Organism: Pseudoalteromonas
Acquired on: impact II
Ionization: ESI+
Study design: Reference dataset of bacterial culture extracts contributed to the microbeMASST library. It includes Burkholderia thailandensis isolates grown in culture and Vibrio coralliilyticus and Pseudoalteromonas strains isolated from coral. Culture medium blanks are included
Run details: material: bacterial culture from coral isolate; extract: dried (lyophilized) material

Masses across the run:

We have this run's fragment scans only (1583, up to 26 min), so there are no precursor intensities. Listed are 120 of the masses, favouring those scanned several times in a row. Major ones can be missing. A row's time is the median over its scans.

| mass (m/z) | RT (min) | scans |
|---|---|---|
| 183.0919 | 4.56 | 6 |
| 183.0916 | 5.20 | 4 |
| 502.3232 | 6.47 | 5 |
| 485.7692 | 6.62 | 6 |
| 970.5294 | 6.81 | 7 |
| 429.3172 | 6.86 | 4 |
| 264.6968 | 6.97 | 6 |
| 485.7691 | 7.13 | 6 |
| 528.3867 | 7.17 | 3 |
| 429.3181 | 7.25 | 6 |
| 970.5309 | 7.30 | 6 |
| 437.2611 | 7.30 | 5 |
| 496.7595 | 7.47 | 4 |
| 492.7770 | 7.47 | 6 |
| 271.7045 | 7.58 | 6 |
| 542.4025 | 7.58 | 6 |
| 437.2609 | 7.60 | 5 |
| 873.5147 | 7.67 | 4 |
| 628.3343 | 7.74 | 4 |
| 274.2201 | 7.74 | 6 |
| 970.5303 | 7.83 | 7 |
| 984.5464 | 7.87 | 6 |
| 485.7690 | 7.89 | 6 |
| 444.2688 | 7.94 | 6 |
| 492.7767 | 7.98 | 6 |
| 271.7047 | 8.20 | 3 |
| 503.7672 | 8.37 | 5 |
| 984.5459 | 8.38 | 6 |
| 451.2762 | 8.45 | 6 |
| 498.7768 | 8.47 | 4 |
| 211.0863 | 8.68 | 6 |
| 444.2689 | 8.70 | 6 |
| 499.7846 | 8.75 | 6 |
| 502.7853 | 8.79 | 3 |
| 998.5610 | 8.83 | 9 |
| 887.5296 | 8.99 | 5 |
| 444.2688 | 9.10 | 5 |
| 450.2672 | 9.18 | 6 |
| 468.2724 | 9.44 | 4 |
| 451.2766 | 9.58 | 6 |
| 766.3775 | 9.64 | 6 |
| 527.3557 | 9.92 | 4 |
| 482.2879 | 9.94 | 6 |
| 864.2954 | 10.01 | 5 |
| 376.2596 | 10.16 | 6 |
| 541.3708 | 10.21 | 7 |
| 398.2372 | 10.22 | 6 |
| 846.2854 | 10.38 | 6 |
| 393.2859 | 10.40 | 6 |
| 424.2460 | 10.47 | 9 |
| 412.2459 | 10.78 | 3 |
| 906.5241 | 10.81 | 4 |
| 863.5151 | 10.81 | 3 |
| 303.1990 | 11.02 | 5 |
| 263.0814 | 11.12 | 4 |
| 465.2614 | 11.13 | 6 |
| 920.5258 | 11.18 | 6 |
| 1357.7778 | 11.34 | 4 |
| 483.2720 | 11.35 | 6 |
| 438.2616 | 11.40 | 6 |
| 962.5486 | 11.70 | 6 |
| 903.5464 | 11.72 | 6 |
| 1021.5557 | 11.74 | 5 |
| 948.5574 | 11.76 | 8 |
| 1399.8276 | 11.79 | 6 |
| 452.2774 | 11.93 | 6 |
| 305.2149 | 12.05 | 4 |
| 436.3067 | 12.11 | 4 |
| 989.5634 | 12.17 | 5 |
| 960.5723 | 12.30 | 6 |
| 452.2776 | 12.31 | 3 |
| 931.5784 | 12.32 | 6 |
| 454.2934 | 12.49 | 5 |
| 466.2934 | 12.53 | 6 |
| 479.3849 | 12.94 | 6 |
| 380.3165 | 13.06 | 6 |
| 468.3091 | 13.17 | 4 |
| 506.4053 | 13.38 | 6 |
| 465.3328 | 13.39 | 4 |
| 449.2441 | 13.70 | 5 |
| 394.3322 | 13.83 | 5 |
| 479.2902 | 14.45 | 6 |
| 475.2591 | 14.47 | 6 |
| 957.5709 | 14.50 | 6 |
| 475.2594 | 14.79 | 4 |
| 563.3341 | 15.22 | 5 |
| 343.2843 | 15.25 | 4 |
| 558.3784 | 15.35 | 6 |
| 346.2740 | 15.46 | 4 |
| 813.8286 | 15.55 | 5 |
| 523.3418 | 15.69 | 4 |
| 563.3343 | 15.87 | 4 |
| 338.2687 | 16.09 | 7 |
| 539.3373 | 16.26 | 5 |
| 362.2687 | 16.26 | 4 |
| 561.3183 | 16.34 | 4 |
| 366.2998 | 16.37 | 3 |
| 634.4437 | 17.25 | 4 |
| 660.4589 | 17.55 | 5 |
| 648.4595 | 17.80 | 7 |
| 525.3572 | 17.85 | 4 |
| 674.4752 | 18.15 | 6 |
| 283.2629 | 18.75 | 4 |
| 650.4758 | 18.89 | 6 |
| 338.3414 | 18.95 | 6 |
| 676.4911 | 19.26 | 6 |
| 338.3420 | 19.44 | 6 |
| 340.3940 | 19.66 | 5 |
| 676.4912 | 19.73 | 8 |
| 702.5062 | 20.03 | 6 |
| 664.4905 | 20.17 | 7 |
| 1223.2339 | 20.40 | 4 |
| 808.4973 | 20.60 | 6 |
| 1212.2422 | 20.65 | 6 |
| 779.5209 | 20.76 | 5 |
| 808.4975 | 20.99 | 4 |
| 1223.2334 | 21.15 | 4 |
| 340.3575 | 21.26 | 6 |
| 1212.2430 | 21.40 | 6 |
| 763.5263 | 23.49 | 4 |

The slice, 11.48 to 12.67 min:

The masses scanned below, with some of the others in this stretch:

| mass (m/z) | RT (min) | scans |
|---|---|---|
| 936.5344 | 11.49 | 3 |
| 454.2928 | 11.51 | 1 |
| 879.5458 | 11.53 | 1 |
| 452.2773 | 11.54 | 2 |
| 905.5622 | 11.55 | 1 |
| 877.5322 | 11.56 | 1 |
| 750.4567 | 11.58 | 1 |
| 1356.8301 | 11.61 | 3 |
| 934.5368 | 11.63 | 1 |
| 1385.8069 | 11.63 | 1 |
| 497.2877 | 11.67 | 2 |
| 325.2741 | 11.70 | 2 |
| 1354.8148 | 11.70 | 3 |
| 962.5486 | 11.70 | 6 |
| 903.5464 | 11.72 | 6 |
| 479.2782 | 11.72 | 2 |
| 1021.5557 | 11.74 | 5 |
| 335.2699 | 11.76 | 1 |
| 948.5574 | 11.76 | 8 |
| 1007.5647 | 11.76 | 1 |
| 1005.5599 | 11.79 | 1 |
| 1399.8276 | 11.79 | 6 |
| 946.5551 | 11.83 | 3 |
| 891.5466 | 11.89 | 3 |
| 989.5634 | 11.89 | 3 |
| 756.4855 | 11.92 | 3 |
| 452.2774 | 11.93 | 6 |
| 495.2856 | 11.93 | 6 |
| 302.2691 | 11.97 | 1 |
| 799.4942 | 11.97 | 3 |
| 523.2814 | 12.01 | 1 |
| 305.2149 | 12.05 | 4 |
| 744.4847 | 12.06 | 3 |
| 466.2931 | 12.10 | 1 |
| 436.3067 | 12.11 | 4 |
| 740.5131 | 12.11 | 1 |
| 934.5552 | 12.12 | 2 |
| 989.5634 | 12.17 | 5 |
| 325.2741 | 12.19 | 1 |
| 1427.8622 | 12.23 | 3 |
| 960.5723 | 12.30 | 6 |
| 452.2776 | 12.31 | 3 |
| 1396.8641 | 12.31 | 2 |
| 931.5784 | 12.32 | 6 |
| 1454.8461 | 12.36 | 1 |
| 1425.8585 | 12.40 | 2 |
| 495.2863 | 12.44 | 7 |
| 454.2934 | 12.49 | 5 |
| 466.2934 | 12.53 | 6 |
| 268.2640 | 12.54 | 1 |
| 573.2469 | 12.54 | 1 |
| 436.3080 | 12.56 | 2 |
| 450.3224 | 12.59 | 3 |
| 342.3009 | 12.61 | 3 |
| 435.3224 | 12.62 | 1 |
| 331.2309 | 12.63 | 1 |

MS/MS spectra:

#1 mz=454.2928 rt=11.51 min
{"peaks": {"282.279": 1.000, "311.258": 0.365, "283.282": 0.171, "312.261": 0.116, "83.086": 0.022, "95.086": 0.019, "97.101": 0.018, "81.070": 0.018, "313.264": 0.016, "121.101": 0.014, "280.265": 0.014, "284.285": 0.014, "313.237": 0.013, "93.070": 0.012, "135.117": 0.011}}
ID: Probably LPE 16:0, C21H44NO7P, as [M+H]+. A better scan would help confirm this.
Annotated peaks: 282.279 C18H36NO+; 311.258 C19H35O3+

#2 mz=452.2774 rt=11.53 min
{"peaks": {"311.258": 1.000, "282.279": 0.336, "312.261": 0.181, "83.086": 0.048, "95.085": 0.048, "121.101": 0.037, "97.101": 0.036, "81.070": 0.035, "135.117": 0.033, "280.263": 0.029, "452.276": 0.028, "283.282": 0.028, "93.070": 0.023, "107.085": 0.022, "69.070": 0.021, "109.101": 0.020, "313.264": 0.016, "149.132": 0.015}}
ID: LPE 16:1, C21H42NO7P, [M+H]+; lysophosphatidylethanolamine by its class-specific fragments. The chain is known only by its carbons and double bonds.
Annotated peaks: 83.086 C6H11+; 95.085 C7H11+; 282.279 C18H36NO+; 311.258 C19H35O3+; 452.276 precursor

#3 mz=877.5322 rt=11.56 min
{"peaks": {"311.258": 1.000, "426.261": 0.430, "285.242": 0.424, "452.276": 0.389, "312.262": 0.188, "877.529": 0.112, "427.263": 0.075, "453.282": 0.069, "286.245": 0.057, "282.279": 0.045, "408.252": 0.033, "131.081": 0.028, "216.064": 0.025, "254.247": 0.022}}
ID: Ion formula probably C40H74N7O14+. What was isolated is the M+1 isotope of that ion.

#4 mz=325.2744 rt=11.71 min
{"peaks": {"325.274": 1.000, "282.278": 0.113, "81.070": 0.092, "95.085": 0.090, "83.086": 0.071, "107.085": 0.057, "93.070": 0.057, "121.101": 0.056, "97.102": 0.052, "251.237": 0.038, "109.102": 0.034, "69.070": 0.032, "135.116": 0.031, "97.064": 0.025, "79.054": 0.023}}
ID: The ion is C20H37O3+. Class: Glycerolipids.
Annotated peaks: 69.070 C5H9+; 79.054 C6H7+; 81.070 C6H9+; 83.086 C6H11+; 93.070 C7H9+; 95.085 C7H11+; 97.064 C6H9O+; 97.102 C7H13+; 107.085 C8H11+; 109.102 C8H13+; 121.101 C9H13+; 135.116 C10H15+; 251.237 C17H31O+ (C3H6O2 lost); 325.274 precursor

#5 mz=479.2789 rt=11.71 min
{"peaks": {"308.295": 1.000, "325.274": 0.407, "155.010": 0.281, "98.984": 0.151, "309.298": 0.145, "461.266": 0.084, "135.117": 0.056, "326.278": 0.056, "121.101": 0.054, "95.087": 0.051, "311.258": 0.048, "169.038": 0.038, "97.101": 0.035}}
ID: Ion formula probably C23H44O8P+. A better scan would help confirm this. Some main peaks are unassigned, so the spectrum may be mixed.

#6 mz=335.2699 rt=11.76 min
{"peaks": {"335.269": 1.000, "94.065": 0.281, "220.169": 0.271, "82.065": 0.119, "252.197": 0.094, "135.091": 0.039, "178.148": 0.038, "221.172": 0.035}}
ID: Ion formula probably C20H35N2O2+.
Annotated peaks: 82.065 C5H8N+; 94.065 C6H8N+; 135.091 C8H11N2+; 220.169 C14H22NO+; 335.269 precursor

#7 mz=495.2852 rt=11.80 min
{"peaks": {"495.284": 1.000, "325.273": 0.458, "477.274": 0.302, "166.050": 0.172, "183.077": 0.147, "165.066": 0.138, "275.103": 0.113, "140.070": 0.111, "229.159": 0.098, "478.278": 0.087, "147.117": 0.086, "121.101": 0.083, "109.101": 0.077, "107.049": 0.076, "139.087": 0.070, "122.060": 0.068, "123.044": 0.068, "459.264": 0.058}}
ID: The ion is C29H39N2O5+.
Annotated peaks: 107.049 C7H7O+; 109.101 C8H13+; 121.101 C9H13+; 122.060 C7H8NO+; 123.044 C7H7O2+; 139.087 C7H11N2O+; 140.070 C7H10NO2+; 147.117 C11H15+; 165.066 C8H9N2O2+; 166.050 C8H8NO3+; 183.077 C8H11N2O3+; 229.159 C16H21O+; 275.103 C14H15N2O4+; 459.264 C29H35N2O3+ (2 H2O lost); 477.274 C29H37N2O4+ (H2O lost); 495.284 precursor

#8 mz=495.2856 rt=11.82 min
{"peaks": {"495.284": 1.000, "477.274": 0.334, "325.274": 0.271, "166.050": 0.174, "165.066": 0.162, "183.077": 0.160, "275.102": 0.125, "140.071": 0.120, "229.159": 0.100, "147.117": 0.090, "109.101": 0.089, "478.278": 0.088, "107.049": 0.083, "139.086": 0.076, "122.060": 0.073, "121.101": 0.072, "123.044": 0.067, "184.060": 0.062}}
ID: The ion is C29H39N2O5+.
Annotated peaks: 107.049 C7H7O+; 109.101 C8H13+; 121.101 C9H13+; 122.060 C7H8NO+; 123.044 C7H7O2+; 139.086 C7H11N2O+; 140.071 C7H10NO2+; 147.117 C11H15+; 165.066 C8H9N2O2+; 166.050 C8H8NO3+; 183.077 C8H11N2O3+; 184.060 C8H10NO4+; 229.159 C16H21O+; 275.102 C14H15N2O4+; 477.274 C29H37N2O4+ (H2O lost); 495.284 precursor

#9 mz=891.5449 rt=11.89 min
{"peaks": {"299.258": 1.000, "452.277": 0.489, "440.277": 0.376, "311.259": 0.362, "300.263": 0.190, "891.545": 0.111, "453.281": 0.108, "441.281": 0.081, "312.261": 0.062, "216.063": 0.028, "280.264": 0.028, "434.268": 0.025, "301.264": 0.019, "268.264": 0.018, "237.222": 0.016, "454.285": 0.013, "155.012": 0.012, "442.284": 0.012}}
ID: Ion formula probably C41H76N7O14+. What was isolated is the M+1 isotope of that ion.

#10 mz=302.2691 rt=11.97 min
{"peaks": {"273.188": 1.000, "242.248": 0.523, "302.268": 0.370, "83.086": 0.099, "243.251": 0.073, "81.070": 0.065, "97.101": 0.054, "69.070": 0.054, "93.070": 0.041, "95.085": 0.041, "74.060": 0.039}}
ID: Losses from the precursor: C2H4O2 to 242.248. By mass alone: 97.101 C7H13+, 81.070 C6H9+, 69.070 C5H9+. No formula scored well. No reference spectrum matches.

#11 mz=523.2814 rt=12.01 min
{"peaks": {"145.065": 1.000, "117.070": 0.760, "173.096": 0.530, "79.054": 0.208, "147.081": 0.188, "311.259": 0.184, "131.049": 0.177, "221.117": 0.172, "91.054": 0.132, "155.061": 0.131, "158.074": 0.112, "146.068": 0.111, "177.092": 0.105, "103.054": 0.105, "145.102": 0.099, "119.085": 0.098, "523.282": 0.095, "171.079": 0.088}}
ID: Ion formula probably C30H39N2O6+.
Annotated peaks: 79.054 C6H7+; 91.054 C7H7+; 103.054 C8H7+; 117.070 C9H9+; 119.085 C9H11+; 131.049 C9H7O+; 145.065 C10H9O+; 145.102 C11H13+; 147.081 C10H11O+; 155.061 C10H7N2+; 171.079 C12H11O+; 173.096 C12H13O+; 177.092 C11H13O2+; 221.117 C13H17O3+; 523.282 precursor

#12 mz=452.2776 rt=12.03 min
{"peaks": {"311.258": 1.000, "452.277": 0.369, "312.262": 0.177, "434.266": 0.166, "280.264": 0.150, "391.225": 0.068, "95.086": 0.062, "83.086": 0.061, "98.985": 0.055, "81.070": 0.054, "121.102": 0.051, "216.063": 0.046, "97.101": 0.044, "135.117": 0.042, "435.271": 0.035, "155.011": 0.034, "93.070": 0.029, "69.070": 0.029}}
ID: Lipid: LPE 16:1 (C21H42NO7P, [M+H]+).
Annotated peaks: 81.070 C6H9+; 83.086 C6H11+; 95.086 C7H11+; 97.101 C7H13+; 98.985 H4O4P+; 121.102 C9H13+; 135.117 C10H15+; 216.063 C5H15NO6P+; 280.264 C18H34NO+; 311.258 C19H35O3+; 391.225 C19H36O6P+ (C2H7NO lost); 434.266 C21H41NO6P+ (H2O lost); 452.277 precursor

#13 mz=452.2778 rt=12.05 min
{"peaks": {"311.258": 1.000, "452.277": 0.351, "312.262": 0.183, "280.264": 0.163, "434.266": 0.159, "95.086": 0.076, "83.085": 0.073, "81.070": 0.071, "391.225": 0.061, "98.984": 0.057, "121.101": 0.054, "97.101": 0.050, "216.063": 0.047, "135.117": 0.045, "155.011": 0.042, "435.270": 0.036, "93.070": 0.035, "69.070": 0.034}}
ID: [M+H]+ of LPE 16:1, C21H42NO7P (rule-based lipid annotation). The chain is known only by its carbons and double bonds.
Annotated peaks: 81.070 C6H9+; 83.085 C6H11+; 95.086 C7H11+; 97.101 C7H13+; 98.984 H4O4P+; 121.101 C9H13+; 135.117 C10H15+; 155.011 C3H8O5P+; 216.063 C5H15NO6P+; 280.264 C18H34NO+; 311.258 C19H35O3+; 391.225 C19H36O6P+ (C2H7NO lost); 434.266 C21H41NO6P+ (H2O lost); 452.277 precursor

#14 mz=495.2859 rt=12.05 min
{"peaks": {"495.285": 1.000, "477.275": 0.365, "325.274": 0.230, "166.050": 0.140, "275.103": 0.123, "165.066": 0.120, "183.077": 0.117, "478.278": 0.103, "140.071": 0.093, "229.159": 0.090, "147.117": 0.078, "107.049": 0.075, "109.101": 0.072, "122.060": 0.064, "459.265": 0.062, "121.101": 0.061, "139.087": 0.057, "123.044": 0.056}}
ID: C29H39N2O5+; most likely C29H38N2O5 as [M+H]+. No structure assigned.
Candidates for C29H38N2O5 [M+H]+, with the chance of each: Ikarugamycin epoxide, CCC1C(C)CC2C3CC4C=CC(O)=C5C(=O)NC(CCCNC(=O)C=CCC4C3C3OC3C12)C5=O, p=13%; Xanthobaccin C, CCC1CC2CC3C4CC=CC(=O)NCCCC5NC(=O)C(=C5O)C(=O)C=CC4CC(=O)C3C2C1C, p=13%; not listed, p=74%
Annotated peaks: 107.049 C7H7O+; 109.101 C8H13+; 121.101 C9H13+; 122.060 C7H8NO+; 123.044 C7H7O2+; 139.087 C7H11N2O+; 140.071 C7H10NO2+; 147.117 C11H15+; 165.066 C8H9N2O2+; 166.050 C8H8NO3+; 183.077 C8H11N2O3+; 229.159 C16H21O+; 275.103 C14H15N2O4+; 459.265 C29H35N2O3+ (2 H2O lost); 477.275 C29H37N2O4+ (H2O lost); 495.285 precursor

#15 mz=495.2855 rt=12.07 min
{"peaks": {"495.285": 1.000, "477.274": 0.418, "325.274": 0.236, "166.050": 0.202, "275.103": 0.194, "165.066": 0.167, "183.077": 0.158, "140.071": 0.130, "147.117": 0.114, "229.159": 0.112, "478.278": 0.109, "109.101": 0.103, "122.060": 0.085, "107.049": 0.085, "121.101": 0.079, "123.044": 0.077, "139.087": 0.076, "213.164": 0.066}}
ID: The ion is C29H39N2O5+.
Annotated peaks: 107.049 C7H7O+; 109.101 C8H13+; 121.101 C9H13+; 122.060 C7H8NO+; 123.044 C7H7O2+; 139.087 C7H11N2O+; 140.071 C7H10NO2+; 147.117 C11H15+; 165.066 C8H9N2O2+; 166.050 C8H8NO3+; 183.077 C8H11N2O3+; 213.164 C16H21+; 229.159 C16H21O+; 275.103 C14H15N2O4+; 477.274 C29H37N2O4+ (H2O lost); 495.285 precursor

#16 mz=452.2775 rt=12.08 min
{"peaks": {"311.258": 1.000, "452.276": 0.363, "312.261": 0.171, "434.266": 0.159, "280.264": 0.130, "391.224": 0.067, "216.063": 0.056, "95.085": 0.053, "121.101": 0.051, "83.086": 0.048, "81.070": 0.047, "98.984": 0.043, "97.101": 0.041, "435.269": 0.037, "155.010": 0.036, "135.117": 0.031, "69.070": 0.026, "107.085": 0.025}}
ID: lysophosphatidylethanolamine; LPE 16:1; C21H42NO7P; [M+H]+.
Annotated peaks: 81.070 C6H9+; 83.086 C6H11+; 95.085 C7H11+; 97.101 C7H13+; 98.984 H4O4P+; 121.101 C9H13+; 216.063 C5H15NO6P+; 280.264 C18H34NO+; 311.258 C19H35O3+; 391.224 C19H36O6P+ (C2H7NO lost); 434.266 C21H41NO6P+ (H2O lost); 452.276 precursor

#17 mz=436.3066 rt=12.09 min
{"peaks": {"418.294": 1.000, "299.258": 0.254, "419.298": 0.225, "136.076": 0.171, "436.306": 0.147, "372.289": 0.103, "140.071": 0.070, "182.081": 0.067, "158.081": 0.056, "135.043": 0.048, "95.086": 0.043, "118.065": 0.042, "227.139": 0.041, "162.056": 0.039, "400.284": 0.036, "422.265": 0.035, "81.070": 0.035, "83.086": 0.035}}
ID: The ion is C25H42NO5+. Class: Carboxylic acids and derivatives.
Annotated peaks: 95.086 C7H11+; 118.065 C8H8N+; 135.043 C8H7O2+; 136.076 C8H10NO+; 140.071 C7H10NO2+; 158.081 C7H12NO3+; 182.081 C9H12NO3+; 299.258 C18H35O3+; 372.289 C24H38NO2+ (CH2O2 + H2O lost); 418.294 C25H40NO4+ (H2O lost); 436.306 precursor

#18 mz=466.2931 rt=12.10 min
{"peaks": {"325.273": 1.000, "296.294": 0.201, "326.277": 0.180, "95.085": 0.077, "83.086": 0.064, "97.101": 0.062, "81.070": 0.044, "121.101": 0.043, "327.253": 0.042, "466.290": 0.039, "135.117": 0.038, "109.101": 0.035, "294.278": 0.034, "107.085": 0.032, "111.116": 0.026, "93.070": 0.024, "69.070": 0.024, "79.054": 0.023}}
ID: lysophosphatidylethanolamine; LPE 17:1; C22H44NO7P; [M+H]+.
Annotated peaks: 81.070 C6H9+; 83.086 C6H11+; 95.085 C7H11+; 97.101 C7H13+; 121.101 C9H13+; 296.294 C19H38NO+; 325.273 C20H37O3+; 327.253 C19H35O4+; 466.290 precursor

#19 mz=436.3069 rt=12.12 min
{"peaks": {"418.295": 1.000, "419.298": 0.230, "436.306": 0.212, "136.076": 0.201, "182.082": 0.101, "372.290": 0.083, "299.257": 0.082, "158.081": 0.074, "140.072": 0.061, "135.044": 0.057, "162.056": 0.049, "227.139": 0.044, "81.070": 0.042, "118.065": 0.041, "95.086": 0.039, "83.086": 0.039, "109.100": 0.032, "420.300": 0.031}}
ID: C25H42NO5+; most likely C25H41NO5 as [M+H]+. No structure assigned. Class: Carboxylic acids and derivatives.
Annotated peaks: 81.070 C6H9+; 118.065 C8H8N+; 135.044 C8H7O2+; 136.076 C8H10NO+; 140.072 C7H10NO2+; 158.081 C7H12NO3+; 162.056 C9H8NO2+; 182.082 C9H12NO3+; 299.257 C18H35O3+; 372.290 C24H38NO2+ (CH2O2 + H2O lost); 418.295 C25H40NO4+ (H2O lost); 436.306 precursor

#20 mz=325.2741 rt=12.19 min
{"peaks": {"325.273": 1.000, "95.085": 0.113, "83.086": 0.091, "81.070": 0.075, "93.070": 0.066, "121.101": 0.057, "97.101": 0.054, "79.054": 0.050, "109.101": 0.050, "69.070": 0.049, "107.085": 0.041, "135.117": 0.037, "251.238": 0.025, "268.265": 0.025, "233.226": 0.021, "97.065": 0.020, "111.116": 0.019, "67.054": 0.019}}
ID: C20H37O3+; most likely C20H38O4 as [M+H-H2O]+. No structure assigned. Class: Glycerolipids.
Annotated peaks: 67.054 C5H7+; 69.070 C5H9+; 79.054 C6H7+; 81.070 C6H9+; 83.086 C6H11+; 93.070 C7H9+; 95.085 C7H11+; 97.065 C6H9O+; 97.101 C7H13+; 107.085 C8H11+; 109.101 C8H13+; 111.116 C8H15+; 121.101 C9H13+; 135.117 C10H15+; 233.226 C17H29+ (C3H8O3 lost); 325.273 precursor

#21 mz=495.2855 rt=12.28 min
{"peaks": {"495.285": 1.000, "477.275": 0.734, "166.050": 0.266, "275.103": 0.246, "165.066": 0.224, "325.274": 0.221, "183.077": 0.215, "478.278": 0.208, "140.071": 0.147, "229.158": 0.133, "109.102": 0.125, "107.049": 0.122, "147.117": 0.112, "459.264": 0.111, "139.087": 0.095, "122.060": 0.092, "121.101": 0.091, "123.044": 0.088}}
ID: C29H39N2O5+; most likely C29H38N2O5 as [M+H]+. No structure assigned.
Candidates for C29H38N2O5 [M+H]+, with the chance of each: Ikarugamycin epoxide, CCC1C(C)CC2C3CC4C=CC(O)=C5C(=O)NC(CCCNC(=O)C=CCC4C3C3OC3C12)C5=O, p=13%; Xanthobaccin C, CCC1CC2CC3C4CC=CC(=O)NCCCC5NC(=O)C(=C5O)C(=O)C=CC4CC(=O)C3C2C1C, p=13%; not listed, p=74%
Annotated peaks: 107.049 C7H7O+; 109.102 C8H13+; 121.101 C9H13+; 122.060 C7H8NO+; 123.044 C7H7O2+; 139.087 C7H11N2O+; 140.071 C7H10NO2+; 147.117 C11H15+; 165.066 C8H9N2O2+; 166.050 C8H8NO3+; 183.077 C8H11N2O3+; 229.158 C16H21O+; 275.103 C14H15N2O4+; 459.264 C29H35N2O3+ (2 H2O lost); 477.275 C29H37N2O4+ (H2O lost); 495.285 precursor

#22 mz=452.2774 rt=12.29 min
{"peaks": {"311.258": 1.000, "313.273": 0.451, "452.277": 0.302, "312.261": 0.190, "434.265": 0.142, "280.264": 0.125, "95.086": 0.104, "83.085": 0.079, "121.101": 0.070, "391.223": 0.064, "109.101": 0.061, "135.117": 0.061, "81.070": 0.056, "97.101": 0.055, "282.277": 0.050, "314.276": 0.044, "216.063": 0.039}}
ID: Level 3: LPE 16:1 | C21H42NO7P | [M+H]+.
Annotated peaks: 81.070 C6H9+; 83.085 C6H11+; 95.086 C7H11+; 97.101 C7H13+; 109.101 C8H13+; 121.101 C9H13+; 135.117 C10H15+; 280.264 C18H34NO+; 311.258 C19H35O3+; 313.273 C19H37O3+; 391.223 C19H36O6P+ (C2H7NO lost); 434.265 C21H41NO6P+ (H2O lost); 452.277 precursor

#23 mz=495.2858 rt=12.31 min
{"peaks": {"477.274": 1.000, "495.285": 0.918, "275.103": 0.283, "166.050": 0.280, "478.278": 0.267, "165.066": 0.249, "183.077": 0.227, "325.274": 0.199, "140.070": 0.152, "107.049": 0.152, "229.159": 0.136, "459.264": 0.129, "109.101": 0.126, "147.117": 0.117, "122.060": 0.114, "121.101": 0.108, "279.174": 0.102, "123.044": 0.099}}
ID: C29H39N2O5+; most likely C29H38N2O5 as [M+H]+. No structure assigned.
Candidates for C29H38N2O5 [M+H]+, with the chance of each: Ikarugamycin epoxide, CCC1C(C)CC2C3CC4C=CC(O)=C5C(=O)NC(CCCNC(=O)C=CCC4C3C3OC3C12)C5=O, p=13%; Xanthobaccin C, CCC1CC2CC3C4CC=CC(=O)NCCCC5NC(=O)C(=C5O)C(=O)C=CC4CC(=O)C3C2C1C, p=13%; not listed, p=74%
Annotated peaks: 107.049 C7H7O+; 109.101 C8H13+; 121.101 C9H13+; 122.060 C7H8NO+; 123.044 C7H7O2+; 140.070 C7H10NO2+; 147.117 C11H15+; 165.066 C8H9N2O2+; 166.050 C8H8NO3+; 183.077 C8H11N2O3+; 229.159 C16H21O+; 275.103 C14H15N2O4+; 279.174 C20H23O+; 459.264 C29H35N2O3+ (2 H2O lost); 477.274 C29H37N2O4+ (H2O lost); 495.285 precursor

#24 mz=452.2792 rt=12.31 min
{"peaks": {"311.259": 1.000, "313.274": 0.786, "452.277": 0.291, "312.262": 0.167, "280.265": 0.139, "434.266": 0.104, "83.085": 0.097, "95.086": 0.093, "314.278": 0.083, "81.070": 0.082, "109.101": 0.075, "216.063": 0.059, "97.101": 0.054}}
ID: [M+H]+ of LPE 16:1, C21H42NO7P (rule-based lipid annotation).
Annotated peaks: 81.070 C6H9+; 83.085 C6H11+; 95.086 C7H11+; 97.101 C7H13+; 109.101 C8H13+; 216.063 C5H15NO6P+; 311.259 C19H35O3+; 313.274 C19H37O3+; 434.266 C21H41NO6P+ (H2O lost); 452.277 precursor

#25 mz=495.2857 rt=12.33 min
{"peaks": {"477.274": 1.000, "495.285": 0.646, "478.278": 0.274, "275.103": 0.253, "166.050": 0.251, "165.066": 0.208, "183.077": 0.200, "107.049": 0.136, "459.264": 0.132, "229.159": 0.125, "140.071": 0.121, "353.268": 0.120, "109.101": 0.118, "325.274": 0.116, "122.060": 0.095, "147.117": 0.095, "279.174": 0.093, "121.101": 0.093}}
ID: C29H39N2O5+; most likely C29H38N2O5 as [M+H]+. No structure assigned.
Candidates for C29H38N2O5 [M+H]+, with the chance of each: Ikarugamycin epoxide, CCC1C(C)CC2C3CC4C=CC(O)=C5C(=O)NC(CCCNC(=O)C=CCC4C3C3OC3C12)C5=O, p=13%; Xanthobaccin C, CCC1CC2CC3C4CC=CC(=O)NCCCC5NC(=O)C(=C5O)C(=O)C=CC4CC(=O)C3C2C1C, p=13%; not listed, p=74%
Annotated peaks: 107.049 C7H7O+; 109.101 C8H13+; 121.101 C9H13+; 122.060 C7H8NO+; 140.071 C7H10NO2+; 147.117 C11H15+; 165.066 C8H9N2O2+; 166.050 C8H8NO3+; 183.077 C8H11N2O3+; 229.159 C16H21O+; 275.103 C14H15N2O4+; 279.174 C20H23O+; 459.264 C29H35N2O3+ (2 H2O lost); 477.274 C29H37N2O4+ (H2O lost); 495.285 precursor

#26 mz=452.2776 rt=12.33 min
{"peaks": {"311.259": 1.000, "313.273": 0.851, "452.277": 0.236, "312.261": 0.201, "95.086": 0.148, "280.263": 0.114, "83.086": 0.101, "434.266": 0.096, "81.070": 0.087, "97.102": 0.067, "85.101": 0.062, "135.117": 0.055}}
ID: Fragments are those of a lysophosphatidylethanolamine. Mass fits LPE 16:1, C21H42NO7P, as [M+H]+.
Annotated peaks: 81.070 C6H9+; 83.086 C6H11+; 85.101 C6H13+; 95.086 C7H11+; 97.102 C7H13+; 135.117 C10H15+; 280.263 C18H34NO+; 311.259 C19H35O3+; 313.273 C19H37O3+; 434.266 C21H41NO6P+ (H2O lost); 452.277 precursor

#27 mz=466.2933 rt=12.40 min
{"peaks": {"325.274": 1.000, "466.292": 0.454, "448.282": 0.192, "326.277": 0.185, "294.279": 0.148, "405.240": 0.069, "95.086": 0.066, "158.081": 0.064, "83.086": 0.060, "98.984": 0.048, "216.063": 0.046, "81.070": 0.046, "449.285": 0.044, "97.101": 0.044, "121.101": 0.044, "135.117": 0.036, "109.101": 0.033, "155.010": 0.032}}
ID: Fragments are those of a lysophosphatidylethanolamine. Mass fits LPE 17:1, C22H44NO7P, as [M+H]+.
Annotated peaks: 81.070 C6H9+; 83.086 C6H11+; 95.086 C7H11+; 97.101 C7H13+; 98.984 H4O4P+; 121.101 C9H13+; 158.081 C7H12NO3+; 216.063 C5H15NO6P+; 294.279 C19H36NO+; 325.274 C20H37O3+; 405.240 C20H38O6P+ (C2H7NO lost); 448.282 C22H43NO6P+ (H2O lost); 466.292 precursor

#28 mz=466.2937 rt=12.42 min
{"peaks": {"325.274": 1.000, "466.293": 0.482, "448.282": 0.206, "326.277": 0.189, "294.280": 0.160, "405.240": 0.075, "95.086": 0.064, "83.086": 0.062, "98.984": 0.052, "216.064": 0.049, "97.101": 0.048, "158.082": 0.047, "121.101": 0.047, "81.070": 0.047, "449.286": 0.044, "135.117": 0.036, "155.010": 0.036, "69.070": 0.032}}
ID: lysophosphatidylethanolamine; LPE 17:1; C22H44NO7P; [M+H]+.
Annotated peaks: 81.070 C6H9+; 83.086 C6H11+; 95.086 C7H11+; 97.101 C7H13+; 98.984 H4O4P+; 121.101 C9H13+; 158.082 C7H12NO3+; 216.064 C5H15NO6P+; 294.280 C19H36NO+; 325.274 C20H37O3+; 405.240 C20H38O6P+ (C2H7NO lost); 448.282 C22H43NO6P+ (H2O lost); 466.293 precursor

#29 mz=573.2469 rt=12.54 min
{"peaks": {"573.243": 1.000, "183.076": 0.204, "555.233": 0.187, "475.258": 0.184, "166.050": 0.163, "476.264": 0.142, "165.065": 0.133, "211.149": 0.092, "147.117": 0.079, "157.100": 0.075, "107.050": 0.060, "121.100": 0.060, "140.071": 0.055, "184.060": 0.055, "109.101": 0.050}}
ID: By mass alone: 147.117 C11H15+, 140.071 C7H10NO2+, 109.101 C8H13+, 107.050 C7H7O+. No formula scored well. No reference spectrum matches.

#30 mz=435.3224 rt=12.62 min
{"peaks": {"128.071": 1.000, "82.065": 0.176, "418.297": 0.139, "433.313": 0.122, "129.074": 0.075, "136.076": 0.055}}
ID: Tentative formulas, best first: C25H43N2O4+, score 0.61. If C25H43N2O4+: assigned ions: 136.076 C8H10NO+, 128.071 C6H10NO2+, 82.065 C5H8N+. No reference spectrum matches.

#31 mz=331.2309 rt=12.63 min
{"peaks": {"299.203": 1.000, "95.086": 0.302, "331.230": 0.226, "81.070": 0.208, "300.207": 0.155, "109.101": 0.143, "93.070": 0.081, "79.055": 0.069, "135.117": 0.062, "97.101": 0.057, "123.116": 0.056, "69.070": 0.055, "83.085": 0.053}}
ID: By mass alone: 109.101 C8H13+, 97.101 C7H13+, 95.086 C7H11+, 93.070 C7H9+, 83.085 C6H11+, 81.070 C6H9+, 79.055 C6H7+, 69.070 C5H9+. Tentative formulas, best first: C18H35O3S+, score 0.18. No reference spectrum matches.

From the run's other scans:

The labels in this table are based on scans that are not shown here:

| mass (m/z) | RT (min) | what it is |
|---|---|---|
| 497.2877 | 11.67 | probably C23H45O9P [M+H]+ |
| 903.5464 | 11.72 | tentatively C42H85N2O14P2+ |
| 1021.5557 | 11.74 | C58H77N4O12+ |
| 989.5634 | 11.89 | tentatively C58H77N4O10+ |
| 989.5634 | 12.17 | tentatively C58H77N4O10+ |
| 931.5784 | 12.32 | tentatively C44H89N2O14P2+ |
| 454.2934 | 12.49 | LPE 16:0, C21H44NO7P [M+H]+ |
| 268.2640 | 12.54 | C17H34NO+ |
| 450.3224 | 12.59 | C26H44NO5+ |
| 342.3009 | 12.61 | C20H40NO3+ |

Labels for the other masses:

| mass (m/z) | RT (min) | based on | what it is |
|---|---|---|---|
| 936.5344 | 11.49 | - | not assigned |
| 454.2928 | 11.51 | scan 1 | likely LPE 16:0, C21H44NO7P [M+H]+ |
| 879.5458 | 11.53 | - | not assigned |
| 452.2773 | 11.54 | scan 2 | LPE 16:1, C21H42NO7P [M+H]+ |
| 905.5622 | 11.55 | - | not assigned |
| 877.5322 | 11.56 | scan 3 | perhaps an isotope peak of C40H74N7O14+ |
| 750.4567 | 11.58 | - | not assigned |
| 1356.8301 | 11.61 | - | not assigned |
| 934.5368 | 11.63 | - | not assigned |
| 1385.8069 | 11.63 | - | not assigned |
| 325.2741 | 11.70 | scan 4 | C20H37O3+ |
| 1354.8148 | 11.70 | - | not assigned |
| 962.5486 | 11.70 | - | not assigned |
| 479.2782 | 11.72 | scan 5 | tentatively C23H44O8P+ (the spectrum may be mixed) |
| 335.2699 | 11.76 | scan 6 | tentatively C20H35N2O2+ |
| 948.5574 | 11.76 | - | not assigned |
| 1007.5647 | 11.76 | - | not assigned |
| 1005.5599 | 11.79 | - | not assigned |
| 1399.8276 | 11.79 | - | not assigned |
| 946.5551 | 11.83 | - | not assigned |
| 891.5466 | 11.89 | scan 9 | perhaps an isotope peak of C41H76N7O14+ |
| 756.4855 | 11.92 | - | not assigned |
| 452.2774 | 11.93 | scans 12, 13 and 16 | LPE 16:1, C21H42NO7P [M+H]+ |
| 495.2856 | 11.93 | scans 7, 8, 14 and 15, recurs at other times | probably C29H38N2O5 [M+H]+ (perhaps background, or a peak's tail) |
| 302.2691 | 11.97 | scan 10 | not assigned |
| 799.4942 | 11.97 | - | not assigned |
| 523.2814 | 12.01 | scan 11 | tentatively C30H39N2O6+ |
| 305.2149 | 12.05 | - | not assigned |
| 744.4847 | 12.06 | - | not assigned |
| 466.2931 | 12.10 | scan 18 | LPE 17:1, C22H44NO7P [M+H]+ |
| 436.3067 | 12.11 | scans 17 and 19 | probably C25H41NO5 [M+H]+ |
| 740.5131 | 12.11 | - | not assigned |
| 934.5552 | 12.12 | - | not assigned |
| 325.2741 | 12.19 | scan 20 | probably C20H38O4 [M+H-H2O]+ |
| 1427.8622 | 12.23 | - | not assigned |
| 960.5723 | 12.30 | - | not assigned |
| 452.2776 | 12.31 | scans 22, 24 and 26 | LPE 16:1, C21H42NO7P [M+H]+ |
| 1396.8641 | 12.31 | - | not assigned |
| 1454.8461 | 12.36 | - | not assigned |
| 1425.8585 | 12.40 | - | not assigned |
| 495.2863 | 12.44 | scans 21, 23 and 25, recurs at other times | probably C29H38N2O5 [M+H]+ (perhaps background, or a peak's tail) |
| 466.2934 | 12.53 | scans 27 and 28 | LPE 17:1, C22H44NO7P [M+H]+ |
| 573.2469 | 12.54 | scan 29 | not assigned |
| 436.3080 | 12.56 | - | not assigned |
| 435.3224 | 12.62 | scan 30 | not assigned |
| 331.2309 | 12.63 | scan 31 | not assigned |